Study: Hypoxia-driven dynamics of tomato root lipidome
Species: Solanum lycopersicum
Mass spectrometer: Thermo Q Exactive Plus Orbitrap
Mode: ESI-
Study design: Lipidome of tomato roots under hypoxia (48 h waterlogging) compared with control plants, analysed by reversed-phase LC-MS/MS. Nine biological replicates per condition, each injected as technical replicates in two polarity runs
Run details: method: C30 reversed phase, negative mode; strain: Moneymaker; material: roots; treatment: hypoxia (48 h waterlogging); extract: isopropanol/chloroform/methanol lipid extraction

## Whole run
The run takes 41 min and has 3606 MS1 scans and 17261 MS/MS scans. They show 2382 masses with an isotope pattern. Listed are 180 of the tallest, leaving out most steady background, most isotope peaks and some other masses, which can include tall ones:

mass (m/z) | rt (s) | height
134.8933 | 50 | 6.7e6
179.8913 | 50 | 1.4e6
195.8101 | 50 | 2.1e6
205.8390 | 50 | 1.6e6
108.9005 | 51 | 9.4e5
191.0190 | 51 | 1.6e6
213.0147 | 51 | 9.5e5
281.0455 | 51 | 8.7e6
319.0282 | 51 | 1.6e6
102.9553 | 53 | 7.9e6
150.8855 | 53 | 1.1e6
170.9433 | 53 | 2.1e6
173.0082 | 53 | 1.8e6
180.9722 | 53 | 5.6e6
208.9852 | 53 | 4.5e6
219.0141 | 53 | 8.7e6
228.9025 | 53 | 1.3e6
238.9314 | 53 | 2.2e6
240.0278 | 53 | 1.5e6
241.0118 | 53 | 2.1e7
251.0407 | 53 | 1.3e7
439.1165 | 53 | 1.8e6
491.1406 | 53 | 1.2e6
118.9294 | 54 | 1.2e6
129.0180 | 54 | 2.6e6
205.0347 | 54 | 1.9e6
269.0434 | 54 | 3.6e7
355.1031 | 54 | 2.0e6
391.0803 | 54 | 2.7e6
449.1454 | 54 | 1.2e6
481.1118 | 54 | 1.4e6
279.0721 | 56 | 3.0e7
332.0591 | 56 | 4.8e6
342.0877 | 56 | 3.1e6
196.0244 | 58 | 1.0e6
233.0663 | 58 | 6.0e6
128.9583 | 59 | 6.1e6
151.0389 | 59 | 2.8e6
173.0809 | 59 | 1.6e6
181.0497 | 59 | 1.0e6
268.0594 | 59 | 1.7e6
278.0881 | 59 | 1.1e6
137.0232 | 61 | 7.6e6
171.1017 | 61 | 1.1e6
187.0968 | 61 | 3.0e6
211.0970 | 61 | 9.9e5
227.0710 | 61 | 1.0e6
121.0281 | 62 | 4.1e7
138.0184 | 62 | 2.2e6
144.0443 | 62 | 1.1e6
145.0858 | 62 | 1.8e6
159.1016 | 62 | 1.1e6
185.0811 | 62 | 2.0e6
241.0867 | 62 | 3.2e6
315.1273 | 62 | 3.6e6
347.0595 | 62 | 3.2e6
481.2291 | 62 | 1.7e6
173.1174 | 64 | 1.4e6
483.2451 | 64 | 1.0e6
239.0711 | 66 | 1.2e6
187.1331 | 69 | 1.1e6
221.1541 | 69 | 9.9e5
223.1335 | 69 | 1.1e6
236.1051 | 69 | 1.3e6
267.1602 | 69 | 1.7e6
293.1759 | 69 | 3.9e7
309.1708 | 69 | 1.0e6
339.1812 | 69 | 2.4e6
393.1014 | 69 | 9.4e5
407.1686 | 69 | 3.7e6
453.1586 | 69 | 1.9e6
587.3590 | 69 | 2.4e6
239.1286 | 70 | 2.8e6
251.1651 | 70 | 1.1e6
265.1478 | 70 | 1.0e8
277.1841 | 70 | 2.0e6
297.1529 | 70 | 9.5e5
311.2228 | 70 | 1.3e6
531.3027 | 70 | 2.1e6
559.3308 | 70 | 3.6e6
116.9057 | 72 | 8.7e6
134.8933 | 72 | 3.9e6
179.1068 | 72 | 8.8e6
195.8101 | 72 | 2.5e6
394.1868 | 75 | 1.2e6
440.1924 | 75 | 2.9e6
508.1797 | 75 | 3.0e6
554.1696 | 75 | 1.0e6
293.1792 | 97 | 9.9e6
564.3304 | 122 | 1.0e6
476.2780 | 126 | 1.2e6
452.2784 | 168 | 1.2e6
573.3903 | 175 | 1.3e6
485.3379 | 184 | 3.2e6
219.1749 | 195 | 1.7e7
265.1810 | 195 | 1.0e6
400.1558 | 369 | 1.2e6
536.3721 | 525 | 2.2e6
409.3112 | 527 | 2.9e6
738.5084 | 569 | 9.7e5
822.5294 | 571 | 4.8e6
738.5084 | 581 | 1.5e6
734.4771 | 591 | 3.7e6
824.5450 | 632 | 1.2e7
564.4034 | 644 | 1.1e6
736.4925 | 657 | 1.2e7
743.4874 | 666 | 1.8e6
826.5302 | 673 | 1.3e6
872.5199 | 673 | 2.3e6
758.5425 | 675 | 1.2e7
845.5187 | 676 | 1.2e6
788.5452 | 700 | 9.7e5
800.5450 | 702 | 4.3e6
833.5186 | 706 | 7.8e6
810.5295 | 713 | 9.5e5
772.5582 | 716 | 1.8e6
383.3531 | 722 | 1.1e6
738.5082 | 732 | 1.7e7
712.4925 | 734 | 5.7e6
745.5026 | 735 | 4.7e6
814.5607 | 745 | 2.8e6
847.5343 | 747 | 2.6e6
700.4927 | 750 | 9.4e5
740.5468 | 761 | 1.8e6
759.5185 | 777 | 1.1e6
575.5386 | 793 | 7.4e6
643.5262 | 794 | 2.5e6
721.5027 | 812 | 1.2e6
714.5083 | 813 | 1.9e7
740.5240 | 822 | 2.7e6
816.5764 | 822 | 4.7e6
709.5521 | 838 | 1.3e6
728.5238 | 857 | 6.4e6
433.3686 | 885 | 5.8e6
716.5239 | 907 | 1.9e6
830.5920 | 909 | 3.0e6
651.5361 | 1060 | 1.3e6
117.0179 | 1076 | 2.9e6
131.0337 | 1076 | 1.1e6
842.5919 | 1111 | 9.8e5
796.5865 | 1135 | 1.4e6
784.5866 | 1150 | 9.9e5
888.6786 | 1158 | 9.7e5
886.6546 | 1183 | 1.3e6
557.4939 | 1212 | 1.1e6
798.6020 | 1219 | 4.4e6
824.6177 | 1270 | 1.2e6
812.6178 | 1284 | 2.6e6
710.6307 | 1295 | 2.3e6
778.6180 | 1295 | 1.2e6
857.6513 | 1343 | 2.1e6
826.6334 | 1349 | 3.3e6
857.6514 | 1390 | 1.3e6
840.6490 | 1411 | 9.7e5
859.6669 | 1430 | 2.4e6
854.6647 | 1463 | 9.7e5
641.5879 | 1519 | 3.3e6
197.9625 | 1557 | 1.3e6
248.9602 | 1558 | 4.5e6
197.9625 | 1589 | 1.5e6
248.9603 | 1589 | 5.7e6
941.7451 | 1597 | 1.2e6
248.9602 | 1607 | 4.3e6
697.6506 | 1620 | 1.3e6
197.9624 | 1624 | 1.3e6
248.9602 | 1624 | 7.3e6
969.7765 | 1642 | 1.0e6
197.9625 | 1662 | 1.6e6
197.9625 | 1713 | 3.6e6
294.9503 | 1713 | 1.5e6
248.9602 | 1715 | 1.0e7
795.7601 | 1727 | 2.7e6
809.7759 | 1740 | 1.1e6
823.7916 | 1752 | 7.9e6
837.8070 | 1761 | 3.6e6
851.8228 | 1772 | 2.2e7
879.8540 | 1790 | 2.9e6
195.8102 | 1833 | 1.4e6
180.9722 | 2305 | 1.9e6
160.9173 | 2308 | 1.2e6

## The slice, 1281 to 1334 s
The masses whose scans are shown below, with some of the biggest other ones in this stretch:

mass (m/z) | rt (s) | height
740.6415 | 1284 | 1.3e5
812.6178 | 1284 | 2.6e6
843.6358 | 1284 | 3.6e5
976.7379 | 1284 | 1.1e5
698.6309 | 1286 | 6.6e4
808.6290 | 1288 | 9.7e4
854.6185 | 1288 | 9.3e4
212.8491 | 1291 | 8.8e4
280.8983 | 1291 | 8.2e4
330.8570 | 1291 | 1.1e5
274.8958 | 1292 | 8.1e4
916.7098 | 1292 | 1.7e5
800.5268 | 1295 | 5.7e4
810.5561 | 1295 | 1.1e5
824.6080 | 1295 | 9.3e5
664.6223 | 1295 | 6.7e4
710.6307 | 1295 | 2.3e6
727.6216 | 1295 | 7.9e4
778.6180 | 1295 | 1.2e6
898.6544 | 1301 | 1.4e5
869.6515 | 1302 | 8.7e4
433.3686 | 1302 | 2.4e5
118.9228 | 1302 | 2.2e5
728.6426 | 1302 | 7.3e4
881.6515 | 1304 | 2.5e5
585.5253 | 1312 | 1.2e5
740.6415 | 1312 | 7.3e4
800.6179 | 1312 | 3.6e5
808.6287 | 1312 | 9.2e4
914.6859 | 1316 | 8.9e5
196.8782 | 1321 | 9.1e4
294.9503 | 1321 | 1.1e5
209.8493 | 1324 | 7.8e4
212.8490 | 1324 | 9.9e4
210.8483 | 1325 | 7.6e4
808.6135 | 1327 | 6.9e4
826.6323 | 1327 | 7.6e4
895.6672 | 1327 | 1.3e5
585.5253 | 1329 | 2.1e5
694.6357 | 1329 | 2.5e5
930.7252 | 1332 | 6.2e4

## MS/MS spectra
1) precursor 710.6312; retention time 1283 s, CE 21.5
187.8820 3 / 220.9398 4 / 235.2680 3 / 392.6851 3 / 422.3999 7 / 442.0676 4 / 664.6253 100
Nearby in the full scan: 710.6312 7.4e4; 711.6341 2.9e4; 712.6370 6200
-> Composition C43H84NO6-; not identified further. Estimated probability 0.97.
Peaks:
664.6253 C42H82NO4- (CH2O2 lost)
422.3999 C27H52NO2-

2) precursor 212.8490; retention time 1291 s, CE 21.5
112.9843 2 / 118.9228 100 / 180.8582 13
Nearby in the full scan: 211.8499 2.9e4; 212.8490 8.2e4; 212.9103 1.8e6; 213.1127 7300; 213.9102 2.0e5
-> Reads as inorganic or metal-containing ion. Estimated probability 0.80. The spectrum may be mixed.

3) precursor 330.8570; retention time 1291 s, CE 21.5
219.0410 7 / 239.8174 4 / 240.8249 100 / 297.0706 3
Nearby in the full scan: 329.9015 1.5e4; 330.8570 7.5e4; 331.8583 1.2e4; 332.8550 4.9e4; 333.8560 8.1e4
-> Reads as inorganic or metal-containing ion. This scan alone may not settle the call. Estimated probability 0.78.

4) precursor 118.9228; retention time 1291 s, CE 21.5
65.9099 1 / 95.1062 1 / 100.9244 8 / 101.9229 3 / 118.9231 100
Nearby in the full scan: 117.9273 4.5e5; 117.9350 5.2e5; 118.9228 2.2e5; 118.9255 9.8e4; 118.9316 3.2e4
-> Reads as inorganic or metal-containing ion. Estimated probability 0.65. The spectrum may be mixed.

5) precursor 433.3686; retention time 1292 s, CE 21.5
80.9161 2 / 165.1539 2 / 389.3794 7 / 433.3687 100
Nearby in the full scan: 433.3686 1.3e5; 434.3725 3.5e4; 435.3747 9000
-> Composition C28H49O3-; not identified further. Estimated probability 0.98.
Peaks:
433.3687 precursor
389.3794 C27H49O- (CO2 lost)

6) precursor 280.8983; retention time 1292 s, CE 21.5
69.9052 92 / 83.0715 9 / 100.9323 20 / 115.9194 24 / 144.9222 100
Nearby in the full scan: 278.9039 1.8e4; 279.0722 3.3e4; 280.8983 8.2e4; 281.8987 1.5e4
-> Reads as inorganic or metal-containing ion. Estimated probability 0.65.

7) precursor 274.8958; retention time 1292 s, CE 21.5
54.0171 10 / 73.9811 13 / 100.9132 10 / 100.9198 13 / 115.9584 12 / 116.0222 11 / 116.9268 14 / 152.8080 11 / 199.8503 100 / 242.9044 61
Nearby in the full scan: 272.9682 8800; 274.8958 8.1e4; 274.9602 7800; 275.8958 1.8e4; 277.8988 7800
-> Reads as inorganic or metal-containing ion. Estimated probability 0.80.

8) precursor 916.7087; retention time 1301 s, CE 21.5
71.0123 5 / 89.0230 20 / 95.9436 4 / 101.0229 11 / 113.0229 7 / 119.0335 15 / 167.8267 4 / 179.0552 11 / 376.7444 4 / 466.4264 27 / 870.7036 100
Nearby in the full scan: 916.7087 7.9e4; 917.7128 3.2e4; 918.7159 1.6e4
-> Composition C51H98NO12-; not identified further. Estimated probability 0.98. Class: Sphingolipids.
Peaks:
870.7036 C50H96NO10- (CH2O2 lost)
466.4264 C29H56NO3-
179.0552 C6H11O6-

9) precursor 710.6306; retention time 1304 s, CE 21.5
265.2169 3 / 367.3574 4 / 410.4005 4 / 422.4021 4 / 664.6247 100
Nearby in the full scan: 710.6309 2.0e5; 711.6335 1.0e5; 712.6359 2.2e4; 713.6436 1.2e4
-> Composition C43H84NO6-; not identified further. Estimated probability 1.00. Class: Sphingolipids.
Peaks:
664.6247 C42H82NO4- (CH2O2 lost)
410.4005 C26H52NO2-

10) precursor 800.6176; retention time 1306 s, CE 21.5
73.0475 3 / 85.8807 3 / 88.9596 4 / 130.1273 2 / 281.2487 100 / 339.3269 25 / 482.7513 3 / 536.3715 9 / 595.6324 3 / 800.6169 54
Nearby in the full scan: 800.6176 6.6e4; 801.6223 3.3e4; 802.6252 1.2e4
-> Ion C45H87NO8P-, likely [M-H]- of C45H88NO8P; structure open. Estimated probability 1.00. Class: Glycerophospholipids.
Peaks:
800.6169 precursor
536.3715 C27H55NO7P-
339.3269 C22H43O2-
281.2487 C18H33O2-

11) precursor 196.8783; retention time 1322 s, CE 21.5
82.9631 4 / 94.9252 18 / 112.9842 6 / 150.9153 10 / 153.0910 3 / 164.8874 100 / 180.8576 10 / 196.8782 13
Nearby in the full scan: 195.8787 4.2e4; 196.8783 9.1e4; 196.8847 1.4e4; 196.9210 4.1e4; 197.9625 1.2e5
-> Reads as inorganic or metal-containing ion. Estimated probability 0.80.

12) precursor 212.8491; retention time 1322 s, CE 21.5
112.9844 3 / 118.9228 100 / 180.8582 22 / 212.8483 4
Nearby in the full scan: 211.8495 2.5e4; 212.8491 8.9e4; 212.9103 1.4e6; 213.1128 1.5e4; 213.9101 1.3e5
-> Reads as inorganic or metal-containing ion. Estimated probability 0.80. The spectrum may be mixed.

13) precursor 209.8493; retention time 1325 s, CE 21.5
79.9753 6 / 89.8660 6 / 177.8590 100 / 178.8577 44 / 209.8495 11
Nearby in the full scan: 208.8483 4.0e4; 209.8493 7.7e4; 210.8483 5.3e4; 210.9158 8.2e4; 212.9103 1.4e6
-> Reads as inorganic or metal-containing ion. Estimated probability 0.65.

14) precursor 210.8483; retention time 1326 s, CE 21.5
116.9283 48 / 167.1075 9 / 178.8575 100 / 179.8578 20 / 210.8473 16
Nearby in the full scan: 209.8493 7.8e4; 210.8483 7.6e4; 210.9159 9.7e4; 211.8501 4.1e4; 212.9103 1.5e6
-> Reads as inorganic or metal-containing ion. Estimated probability 0.80. The spectrum may be mixed.

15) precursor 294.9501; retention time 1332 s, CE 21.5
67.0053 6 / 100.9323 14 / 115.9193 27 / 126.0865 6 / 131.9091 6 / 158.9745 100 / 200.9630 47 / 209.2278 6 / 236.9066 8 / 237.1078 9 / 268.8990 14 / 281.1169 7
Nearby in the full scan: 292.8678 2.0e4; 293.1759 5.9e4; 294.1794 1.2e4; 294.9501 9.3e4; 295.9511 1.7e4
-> Reads as inorganic or metal-containing ion. Estimated probability 0.80.

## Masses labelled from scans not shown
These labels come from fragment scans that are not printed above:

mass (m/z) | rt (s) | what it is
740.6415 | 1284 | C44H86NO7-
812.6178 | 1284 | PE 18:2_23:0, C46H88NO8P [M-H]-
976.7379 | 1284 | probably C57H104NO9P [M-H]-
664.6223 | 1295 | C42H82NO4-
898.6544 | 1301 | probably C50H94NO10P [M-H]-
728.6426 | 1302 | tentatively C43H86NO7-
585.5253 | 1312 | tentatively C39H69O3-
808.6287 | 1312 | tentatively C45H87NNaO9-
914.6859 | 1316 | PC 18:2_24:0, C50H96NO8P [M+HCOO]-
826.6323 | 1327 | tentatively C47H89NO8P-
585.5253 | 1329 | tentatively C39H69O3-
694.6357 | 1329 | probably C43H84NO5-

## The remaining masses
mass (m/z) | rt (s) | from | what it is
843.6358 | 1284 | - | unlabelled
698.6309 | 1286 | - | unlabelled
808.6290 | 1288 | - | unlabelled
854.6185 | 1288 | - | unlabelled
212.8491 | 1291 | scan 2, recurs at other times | probably an inorganic or metal-containing ion (perhaps background, or a peak's tail)
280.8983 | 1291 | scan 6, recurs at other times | probably an inorganic or metal-containing ion (perhaps background, or a peak's tail)
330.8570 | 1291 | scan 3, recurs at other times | probably an inorganic or metal-containing ion (perhaps background, or a peak's tail)
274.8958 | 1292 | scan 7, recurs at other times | probably an inorganic or metal-containing ion (perhaps background, or a peak's tail)
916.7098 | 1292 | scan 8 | C51H98NO12-
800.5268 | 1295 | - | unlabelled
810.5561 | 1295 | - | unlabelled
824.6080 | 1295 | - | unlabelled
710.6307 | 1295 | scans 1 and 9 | C43H84NO6-, which with 727.6216 and 778.6180 fits [M+HCOO]- of C42H83NO4
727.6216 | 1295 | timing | probably [M+NO3]- of the molecule that gives 710.6307 (C42H83NO4)
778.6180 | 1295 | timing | probably [M+HCOO+HCOONa]- of the molecule that gives 710.6307 (C42H83NO4)
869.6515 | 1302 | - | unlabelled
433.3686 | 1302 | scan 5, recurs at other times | C28H49O3- (perhaps background, or a peak's tail)
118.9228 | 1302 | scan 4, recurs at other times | probably an inorganic or metal-containing ion (perhaps background, or a peak's tail)
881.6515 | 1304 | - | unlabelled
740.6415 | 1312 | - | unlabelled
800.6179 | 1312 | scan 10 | probably C45H88NO8P [M-H]-
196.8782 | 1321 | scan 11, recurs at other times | probably an inorganic or metal-containing ion (perhaps background, or a peak's tail)
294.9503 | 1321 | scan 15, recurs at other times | probably an inorganic or metal-containing ion (perhaps background, or a peak's tail)
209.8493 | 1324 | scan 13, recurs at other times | probably an inorganic or metal-containing ion (perhaps background, or a peak's tail)
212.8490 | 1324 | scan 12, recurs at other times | probably an inorganic or metal-containing ion (perhaps background, or a peak's tail)
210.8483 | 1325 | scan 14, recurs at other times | probably an inorganic or metal-containing ion (perhaps background, or a peak's tail)
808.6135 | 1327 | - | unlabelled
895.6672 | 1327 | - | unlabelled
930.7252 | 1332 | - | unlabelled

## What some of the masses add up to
- At 1295 s, 3 masses probably come from one molecule, C42H83NO4: 710.6307 [M+HCOO]-, 727.6216 [M+NO3]- and 778.6180 [M+HCOO+HCOONa]-.